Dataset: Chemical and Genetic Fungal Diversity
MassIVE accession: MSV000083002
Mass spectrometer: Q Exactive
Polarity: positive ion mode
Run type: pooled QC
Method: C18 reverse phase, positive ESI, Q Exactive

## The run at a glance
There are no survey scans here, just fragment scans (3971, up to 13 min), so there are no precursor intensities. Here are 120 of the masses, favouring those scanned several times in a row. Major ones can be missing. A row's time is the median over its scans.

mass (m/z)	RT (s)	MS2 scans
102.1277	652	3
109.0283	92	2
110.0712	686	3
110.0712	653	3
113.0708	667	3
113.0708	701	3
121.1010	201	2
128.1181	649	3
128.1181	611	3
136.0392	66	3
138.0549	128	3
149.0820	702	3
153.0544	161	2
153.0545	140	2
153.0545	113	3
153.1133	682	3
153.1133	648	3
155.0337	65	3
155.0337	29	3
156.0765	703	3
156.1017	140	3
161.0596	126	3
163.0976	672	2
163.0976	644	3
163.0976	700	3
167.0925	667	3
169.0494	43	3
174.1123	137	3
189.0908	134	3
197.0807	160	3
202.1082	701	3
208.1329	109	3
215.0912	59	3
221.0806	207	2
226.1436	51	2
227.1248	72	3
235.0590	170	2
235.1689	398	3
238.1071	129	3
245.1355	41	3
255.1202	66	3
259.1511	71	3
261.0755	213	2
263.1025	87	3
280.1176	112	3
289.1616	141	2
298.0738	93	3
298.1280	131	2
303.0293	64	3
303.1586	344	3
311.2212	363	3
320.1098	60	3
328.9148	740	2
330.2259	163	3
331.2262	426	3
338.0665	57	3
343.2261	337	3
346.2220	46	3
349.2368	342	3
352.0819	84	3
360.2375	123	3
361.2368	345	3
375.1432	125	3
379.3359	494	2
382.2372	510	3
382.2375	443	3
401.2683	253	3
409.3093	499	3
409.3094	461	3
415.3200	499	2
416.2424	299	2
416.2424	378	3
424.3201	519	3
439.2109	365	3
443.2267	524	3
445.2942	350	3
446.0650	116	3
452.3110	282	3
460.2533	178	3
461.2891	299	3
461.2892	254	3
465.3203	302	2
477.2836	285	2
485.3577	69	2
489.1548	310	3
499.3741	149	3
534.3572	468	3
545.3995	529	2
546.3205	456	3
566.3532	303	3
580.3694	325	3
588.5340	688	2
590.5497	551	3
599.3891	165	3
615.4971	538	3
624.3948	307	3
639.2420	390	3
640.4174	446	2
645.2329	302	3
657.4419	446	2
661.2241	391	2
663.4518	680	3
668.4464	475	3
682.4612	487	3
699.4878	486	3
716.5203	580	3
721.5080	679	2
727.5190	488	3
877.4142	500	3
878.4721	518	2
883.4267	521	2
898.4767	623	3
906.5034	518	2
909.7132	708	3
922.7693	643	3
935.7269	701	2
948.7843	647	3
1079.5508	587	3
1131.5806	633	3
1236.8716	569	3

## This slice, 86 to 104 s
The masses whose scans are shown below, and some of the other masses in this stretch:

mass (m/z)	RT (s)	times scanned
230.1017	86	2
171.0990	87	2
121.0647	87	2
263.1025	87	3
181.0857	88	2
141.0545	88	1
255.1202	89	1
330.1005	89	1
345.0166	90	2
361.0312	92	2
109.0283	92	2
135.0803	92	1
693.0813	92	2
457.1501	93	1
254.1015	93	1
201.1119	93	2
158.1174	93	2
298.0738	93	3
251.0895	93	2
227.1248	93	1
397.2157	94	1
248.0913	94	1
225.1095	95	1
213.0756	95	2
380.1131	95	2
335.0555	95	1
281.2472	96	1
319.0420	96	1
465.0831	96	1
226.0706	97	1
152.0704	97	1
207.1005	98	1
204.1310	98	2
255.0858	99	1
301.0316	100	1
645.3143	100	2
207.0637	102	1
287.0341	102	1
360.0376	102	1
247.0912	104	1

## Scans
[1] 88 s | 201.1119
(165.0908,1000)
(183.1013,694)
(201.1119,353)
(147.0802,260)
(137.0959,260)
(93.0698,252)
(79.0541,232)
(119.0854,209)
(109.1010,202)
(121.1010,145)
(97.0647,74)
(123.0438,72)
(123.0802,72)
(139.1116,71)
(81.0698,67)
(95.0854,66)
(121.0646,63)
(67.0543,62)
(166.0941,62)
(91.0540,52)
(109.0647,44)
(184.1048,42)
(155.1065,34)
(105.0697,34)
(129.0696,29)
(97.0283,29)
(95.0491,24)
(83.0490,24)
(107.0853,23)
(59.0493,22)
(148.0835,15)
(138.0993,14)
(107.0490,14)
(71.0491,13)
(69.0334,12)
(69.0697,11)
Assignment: Ion C10H17O4+, likely [M+H]+ of C10H16O4; structure open. Confidence 0.93.
Assigned peaks:
201.1119: C10H17O4+ precursor
183.1013: C10H15O3+ loss of H2O
165.0908: C10H13O2+ loss of 2 H2O
147.0802: C10H11O+ loss of 3 H2O
139.1116: C9H15O+ loss of CH2O3
137.0959: C9H13O+ loss of CH2O2 + H2O
123.0802: C8H11O+ loss of C2H6O3
123.0438: C7H7O2+
121.1010: C9H13+ loss of CH4O4
121.0646: C8H9O+
119.0854: C9H11+
109.1010: C8H13+ loss of C2H4O4
109.0647: C7H9O+ loss of C3H8O3
97.0647: C6H9O+
95.0854: C7H11+
93.0698: C7H9+
91.0540: C7H7+
81.0698: C6H9+
79.0541: C6H7+
67.0543: C5H7+

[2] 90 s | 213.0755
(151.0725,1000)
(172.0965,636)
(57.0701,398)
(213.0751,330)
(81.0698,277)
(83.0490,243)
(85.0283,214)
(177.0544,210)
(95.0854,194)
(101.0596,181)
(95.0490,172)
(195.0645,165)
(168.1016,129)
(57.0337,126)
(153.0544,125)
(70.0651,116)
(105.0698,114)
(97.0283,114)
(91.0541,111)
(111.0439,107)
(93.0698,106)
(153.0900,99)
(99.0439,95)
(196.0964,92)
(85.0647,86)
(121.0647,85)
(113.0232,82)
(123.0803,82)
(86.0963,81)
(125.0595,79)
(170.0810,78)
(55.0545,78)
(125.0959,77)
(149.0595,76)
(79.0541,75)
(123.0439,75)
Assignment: Losses from the precursor: H2O to 195.0645, 2 H2O to 177.0544, C2H4O2 to 153.0544. Low-mass fragments fit 153.0544 C8H9O3+, 125.0959 C8H13O+, 125.0595 C7H9O2+, 123.0803 C8H11O+, 123.0439 C7H7O2+, 121.0647 C8H9O+, 113.0232 C5H5O3+, 111.0439 C6H7O2+, 105.0698 C8H9+, 101.0596 C5H9O2+, 99.0439 C5H7O2+, 97.0283 C5H5O2+, 95.0854 C7H11+, 95.0490 C6H7O+, 93.0698 C7H9+, 91.0541 C7H7+, 85.0647 C5H9O+, 85.0283 C4H5O2+, 83.0490 C5H7O+, 81.0698 C6H9+, 79.0541 C6H7+, 70.0651 C4H8N+, 57.0701 C4H9+, 57.0337 C3H5O+, 55.0545 C4H7+.

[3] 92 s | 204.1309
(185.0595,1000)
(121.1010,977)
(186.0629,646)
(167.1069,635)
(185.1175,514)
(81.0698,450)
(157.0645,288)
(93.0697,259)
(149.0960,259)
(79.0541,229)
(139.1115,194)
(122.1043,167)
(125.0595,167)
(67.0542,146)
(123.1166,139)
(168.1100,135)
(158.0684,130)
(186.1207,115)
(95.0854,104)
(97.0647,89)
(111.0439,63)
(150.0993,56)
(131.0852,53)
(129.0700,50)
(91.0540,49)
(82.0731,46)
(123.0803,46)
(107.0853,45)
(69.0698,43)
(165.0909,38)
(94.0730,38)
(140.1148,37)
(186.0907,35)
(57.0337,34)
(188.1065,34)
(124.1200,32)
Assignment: Ion C10H19O4+, likely [M+H]+ of C10H18O4; structure open. The selected precursor is its M+1 isotope peak. Confidence 0.85.

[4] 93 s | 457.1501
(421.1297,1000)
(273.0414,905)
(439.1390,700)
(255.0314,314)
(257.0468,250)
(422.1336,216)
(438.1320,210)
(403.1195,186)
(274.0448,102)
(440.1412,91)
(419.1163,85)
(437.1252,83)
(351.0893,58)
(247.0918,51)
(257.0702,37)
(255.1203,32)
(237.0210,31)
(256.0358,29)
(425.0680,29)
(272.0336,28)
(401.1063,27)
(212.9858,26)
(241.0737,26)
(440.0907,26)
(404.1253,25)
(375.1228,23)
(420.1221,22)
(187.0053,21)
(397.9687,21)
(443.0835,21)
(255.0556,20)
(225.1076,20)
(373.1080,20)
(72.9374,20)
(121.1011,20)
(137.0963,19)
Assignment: Losses from the precursor: H2O to 439.1390, 2 H2O to 421.1297, 3 H2O to 403.1195. Candidate ion formulas, none certain: C25H21N4O5+, score 0.79; C20H24F3N4O3S+, score 0.12. Under C25H21N4O5+: assigned product ions: 439.1390 C25H19N4O4+, 421.1297 C25H17N4O3+, 403.1195 C25H15N4O2+.

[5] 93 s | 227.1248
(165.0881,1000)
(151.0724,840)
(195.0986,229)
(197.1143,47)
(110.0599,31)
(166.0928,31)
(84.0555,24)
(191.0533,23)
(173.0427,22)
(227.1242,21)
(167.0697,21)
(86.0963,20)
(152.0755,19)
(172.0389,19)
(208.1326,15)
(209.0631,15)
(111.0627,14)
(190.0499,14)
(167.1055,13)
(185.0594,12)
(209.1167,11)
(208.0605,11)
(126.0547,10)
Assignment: Best ion formula, uncertain: C8H15N6O2+. This ion alone may not settle the call. Confidence 0.58.
Assigned peaks:
227.1242: C8H15N6O2+ precursor
197.1143: C7H13N6O+ loss of CH2O
195.0986: C7H11N6O+ loss of CH4O
165.0881: C6H9N6+ loss of C2H6O2

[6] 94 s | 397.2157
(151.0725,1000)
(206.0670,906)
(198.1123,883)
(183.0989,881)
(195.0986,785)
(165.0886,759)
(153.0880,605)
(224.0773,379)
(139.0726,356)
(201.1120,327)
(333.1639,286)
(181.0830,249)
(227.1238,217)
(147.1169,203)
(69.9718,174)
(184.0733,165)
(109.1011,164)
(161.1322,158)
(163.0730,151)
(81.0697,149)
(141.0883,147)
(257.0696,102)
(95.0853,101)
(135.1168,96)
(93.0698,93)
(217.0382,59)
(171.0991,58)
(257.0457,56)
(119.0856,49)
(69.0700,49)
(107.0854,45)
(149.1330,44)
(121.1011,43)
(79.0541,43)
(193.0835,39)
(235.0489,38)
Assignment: Low-mass fragments fit 161.1322 C12H17+, 147.1169 C11H15+, 135.1168 C10H15+, 109.1011 C8H13+, 95.0853 C7H11+, 93.0698 C7H9+, 81.0697 C6H9+.

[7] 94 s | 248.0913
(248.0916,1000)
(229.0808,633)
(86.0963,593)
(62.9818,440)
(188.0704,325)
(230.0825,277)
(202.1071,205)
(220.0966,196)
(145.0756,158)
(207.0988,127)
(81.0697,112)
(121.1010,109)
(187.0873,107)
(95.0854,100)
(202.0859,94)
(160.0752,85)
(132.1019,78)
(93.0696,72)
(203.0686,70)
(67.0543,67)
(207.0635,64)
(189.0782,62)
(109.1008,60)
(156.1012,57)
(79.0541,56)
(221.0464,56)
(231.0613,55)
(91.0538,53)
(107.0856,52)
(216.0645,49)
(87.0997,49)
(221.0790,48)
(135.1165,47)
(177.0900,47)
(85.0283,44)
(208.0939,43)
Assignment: Ion formula C13H14NO4+; adduct and structure open. A better scan would help confirm this.

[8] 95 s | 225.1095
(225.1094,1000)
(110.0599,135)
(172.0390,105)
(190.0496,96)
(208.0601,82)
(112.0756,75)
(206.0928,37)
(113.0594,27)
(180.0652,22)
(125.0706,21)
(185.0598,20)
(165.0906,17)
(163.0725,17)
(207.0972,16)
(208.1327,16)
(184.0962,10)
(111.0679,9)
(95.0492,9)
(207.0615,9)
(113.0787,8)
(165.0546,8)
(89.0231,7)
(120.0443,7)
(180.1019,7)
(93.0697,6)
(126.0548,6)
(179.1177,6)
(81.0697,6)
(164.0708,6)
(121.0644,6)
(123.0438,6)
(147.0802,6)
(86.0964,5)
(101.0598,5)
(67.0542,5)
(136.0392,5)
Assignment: Best ion formula, uncertain: C10H18NaO4+. This ion alone may not settle the call.

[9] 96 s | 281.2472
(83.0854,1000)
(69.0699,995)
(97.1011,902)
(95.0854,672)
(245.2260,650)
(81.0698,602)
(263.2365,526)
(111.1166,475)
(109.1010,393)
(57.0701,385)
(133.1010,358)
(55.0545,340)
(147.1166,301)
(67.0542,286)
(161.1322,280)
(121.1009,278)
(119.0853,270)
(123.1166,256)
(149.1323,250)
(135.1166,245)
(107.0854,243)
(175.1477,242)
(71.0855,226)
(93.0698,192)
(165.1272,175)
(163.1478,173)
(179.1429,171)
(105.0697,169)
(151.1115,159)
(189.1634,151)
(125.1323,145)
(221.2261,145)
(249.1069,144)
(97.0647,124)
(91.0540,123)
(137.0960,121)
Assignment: Ion formula C18H33O2+; adduct and structure open. Confidence 1.00.
Assigned peaks:
263.2365: C18H31O+ loss of H2O
245.2260: C18H29+ loss of 2 H2O
221.2261: C16H29+ loss of C2H4O2
179.1429: C12H19O+
165.1272: C11H17O+
163.1478: C12H19+
151.1115: C10H15O+
149.1323: C11H17+
147.1166: C11H15+
137.0960: C9H13O+
135.1166: C10H15+
133.1010: C10H13+
125.1323: C9H17+
123.1166: C9H15+
121.1009: C9H13+
119.0853: C9H11+
111.1166: C8H15+
109.1010: C8H13+
107.0854: C8H11+
105.0697: C8H9+
97.1011: C7H13+
97.0647: C6H9O+
95.0854: C7H11+
93.0698: C7H9+
91.0540: C7H7+
83.0854: C6H11+
81.0698: C6H9+
71.0855: C5H11+
69.0699: C5H9+
67.0542: C5H7+
57.0701: C4H9+
55.0545: C4H7+

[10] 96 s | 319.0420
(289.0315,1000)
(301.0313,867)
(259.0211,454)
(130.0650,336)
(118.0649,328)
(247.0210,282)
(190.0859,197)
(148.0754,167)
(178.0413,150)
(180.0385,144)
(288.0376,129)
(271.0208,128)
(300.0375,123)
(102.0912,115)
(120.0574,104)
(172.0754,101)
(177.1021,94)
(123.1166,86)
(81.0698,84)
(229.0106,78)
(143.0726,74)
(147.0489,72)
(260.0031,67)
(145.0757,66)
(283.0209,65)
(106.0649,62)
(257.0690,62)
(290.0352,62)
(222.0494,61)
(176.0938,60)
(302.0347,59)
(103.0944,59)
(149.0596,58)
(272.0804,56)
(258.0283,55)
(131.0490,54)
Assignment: Reads as metal adduct ion. Confidence 0.62.

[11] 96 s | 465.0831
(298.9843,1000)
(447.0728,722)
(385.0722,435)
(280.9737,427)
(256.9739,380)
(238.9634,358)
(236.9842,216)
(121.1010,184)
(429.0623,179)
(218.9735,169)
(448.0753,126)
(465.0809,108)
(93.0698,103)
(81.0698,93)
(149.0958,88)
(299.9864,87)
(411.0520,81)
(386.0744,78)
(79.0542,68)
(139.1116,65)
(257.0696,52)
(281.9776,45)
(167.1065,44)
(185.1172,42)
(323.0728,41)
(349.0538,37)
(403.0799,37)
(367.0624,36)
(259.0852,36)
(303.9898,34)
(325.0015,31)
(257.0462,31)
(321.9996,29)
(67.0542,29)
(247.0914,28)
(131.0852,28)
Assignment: Losses from the precursor: H2O to 447.0728, 2 H2O to 429.0623. Candidate ion formulas, none certain: C15H22N4O9PS+, score 0.75; C21H21O10S+, score 0.15; C16H22ClN4O8S+, score 0.10. Top candidate: [M+H]+ of C15H21N4O9PS. Under C15H22N4O9PS+: assigned ions: 447.0728 C15H20N4O8PS+, 429.0623 C15H18N4O7PS+, 411.0520 C15H16N4O6PS+, 185.1172 C10H17O3+, 167.1065 C10H15O2+, 139.1116 C9H15O+, 121.1010 C9H13+, 93.0698 C7H9+, 81.0698 C6H9+, 79.0542 C6H7+.

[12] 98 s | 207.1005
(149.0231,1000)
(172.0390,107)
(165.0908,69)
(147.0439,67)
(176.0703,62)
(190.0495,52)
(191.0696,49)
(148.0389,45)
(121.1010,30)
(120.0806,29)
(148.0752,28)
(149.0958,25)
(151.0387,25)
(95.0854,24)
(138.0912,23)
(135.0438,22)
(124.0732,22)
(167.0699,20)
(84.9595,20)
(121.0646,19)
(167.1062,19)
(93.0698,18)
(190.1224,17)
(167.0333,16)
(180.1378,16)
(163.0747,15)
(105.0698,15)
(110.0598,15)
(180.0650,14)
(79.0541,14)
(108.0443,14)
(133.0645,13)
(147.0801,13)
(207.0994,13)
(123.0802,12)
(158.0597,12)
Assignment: Best ion formula, uncertain: C12H15O3+. A better scan would help confirm this. Confidence 0.86.
Chance of each structure for C12H14O3 [M+H]+:
COc1ccc2c(c1)C(=O)CC(C)(C)O2: 0.16
not listed: 0.84
Assigned peaks:
207.0994: C12H15O3+ precursor
191.0696: C11H11O3+ loss of CH4
165.0908: C10H13O2+ loss of C2H2O
149.0231: C8H5O3+ loss of C4H10
147.0439: C9H7O2+ loss of C3H8O

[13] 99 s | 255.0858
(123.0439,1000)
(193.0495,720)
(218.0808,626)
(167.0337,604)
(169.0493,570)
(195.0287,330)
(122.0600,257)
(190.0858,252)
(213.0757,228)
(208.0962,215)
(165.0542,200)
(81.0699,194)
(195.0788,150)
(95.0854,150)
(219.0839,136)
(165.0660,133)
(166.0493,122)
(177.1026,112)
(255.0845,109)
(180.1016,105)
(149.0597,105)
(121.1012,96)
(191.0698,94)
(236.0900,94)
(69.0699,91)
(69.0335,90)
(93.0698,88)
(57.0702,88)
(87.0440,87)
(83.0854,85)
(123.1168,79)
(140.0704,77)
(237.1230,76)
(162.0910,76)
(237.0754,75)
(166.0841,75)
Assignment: Ion C12H15O6+, likely [M+H]+ of C12H14O6; structure open. Confidence 0.95.
Chance of each structure for C12H14O6 [M+H]+:
CC(O)CC(=O)c1c(O)cc(O)cc1CC(=O)O (in silico): 0.11
not listed: 0.89
Assigned peaks:
255.0845: C12H15O6+ precursor
237.0754: C12H13O5+ loss of H2O
213.0757: C10H13O5+ loss of C2H2O
195.0287: C9H7O5+ loss of C3H8O
193.0495: C10H9O4+ loss of C2H6O2
191.0698: C11H11O3+ loss of CH2O2 + H2O
169.0493: C8H9O4+ loss of C4H6O2
167.0337: C8H7O4+ loss of C4H8O2
165.0542: C9H9O3+ loss of C3H6O3
149.0597: C9H9O2+
123.1168: C9H15+
123.0439: C7H7O2+
121.1012: C9H13+
95.0854: C7H11+
93.0698: C7H9+
87.0440: C4H7O2+
83.0854: C6H11+
81.0699: C6H9+
69.0699: C5H9+
69.0335: C4H5O+
57.0702: C4H9+

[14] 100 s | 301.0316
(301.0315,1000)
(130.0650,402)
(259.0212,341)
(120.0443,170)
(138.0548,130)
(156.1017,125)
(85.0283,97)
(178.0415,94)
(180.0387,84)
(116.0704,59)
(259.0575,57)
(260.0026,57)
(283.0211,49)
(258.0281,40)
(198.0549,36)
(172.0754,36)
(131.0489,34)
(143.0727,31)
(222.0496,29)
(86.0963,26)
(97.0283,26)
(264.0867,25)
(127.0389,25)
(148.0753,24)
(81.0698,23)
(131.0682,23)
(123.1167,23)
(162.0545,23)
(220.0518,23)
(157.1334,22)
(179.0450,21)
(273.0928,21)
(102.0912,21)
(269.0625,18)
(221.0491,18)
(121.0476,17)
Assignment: Ion C13H10NaO7+, likely [M+Na]+ of C13H10O7; structure open.

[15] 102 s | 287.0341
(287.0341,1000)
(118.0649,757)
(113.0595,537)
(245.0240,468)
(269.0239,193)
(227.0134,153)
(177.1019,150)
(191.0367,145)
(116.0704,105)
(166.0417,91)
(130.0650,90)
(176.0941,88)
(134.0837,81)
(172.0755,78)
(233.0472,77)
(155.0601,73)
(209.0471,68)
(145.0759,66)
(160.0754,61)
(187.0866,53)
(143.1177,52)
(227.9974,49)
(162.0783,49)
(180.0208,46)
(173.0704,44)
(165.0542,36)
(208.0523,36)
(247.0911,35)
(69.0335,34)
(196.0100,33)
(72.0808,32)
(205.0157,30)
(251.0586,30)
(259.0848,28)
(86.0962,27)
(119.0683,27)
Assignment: Best ion formula, uncertain: C12H13Cl2N2O2+. Confidence 0.82.
Assigned peaks:
287.0341: C12H13Cl2N2O2+ precursor
269.0239: C12H11Cl2N2O+ loss of H2O
245.0240: C10H11Cl2N2O+ loss of C2H2O
233.0472: C12H10ClN2O+
227.9974: C10H8Cl2NO+ loss of C2H5NO
227.0134: C10H9Cl2N2+ loss of C2H4O2
209.0471: C10H10ClN2O+ loss of C2H3ClO
208.0523: C11H11ClNO+ loss of CH2ClNO
191.0367: C10H8ClN2+ loss of C2H5ClO2
187.0866: C11H11N2O+ loss of CH2Cl2O
180.0208: C9H7ClNO+
177.1019: C10H13N2O+
176.0941: C10H12N2O+•
173.0704: C10H9N2O+
172.0755: C11H10NO+
166.0417: C9H9ClN+
160.0754: C10H10NO+
155.0601: C10H7N2+
145.0759: C9H9N2+
134.0837: C8H10N2+•
130.0650: C9H8N+
118.0649: C8H8N+
116.0704: C5H10NO2+
113.0595: C6H9O2+
72.0808: C4H10N+
69.0335: C4H5O+

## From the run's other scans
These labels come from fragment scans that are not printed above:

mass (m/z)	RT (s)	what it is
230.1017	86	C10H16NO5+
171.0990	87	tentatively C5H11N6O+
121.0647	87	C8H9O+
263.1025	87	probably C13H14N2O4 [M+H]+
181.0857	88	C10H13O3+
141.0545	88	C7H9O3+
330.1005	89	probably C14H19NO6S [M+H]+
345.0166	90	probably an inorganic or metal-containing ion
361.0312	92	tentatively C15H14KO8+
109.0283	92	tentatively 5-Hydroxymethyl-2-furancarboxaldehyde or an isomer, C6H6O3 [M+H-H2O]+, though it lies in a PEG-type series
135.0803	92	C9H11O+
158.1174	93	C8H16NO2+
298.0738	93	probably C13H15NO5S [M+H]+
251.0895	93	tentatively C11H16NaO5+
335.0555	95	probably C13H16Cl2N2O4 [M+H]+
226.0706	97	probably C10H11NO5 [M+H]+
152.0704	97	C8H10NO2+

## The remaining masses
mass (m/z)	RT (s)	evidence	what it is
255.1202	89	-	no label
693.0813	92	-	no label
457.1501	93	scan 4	no label
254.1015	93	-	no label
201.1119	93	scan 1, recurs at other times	probably C10H16O4 [M+H]+ (perhaps background, or a peak's tail)
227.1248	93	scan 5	tentatively C8H15N6O2+
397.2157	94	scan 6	no label
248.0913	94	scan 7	probably C13H14NO4+
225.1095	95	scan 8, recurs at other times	tentatively C10H18NaO4+ (perhaps background, or a peak's tail)
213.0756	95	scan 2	no label
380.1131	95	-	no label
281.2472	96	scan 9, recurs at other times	C18H33O2+ (perhaps background, or a peak's tail)
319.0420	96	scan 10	probably a metal adduct ion
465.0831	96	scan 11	no label
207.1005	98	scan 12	tentatively C12H15O3+
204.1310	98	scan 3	perhaps an isotope peak of C10H19O4+
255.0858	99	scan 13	probably C12H14O6 [M+H]+
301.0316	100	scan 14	probably C13H10O7 [M+Na]+
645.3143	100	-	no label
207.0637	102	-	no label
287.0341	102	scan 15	tentatively C12H13Cl2N2O2+
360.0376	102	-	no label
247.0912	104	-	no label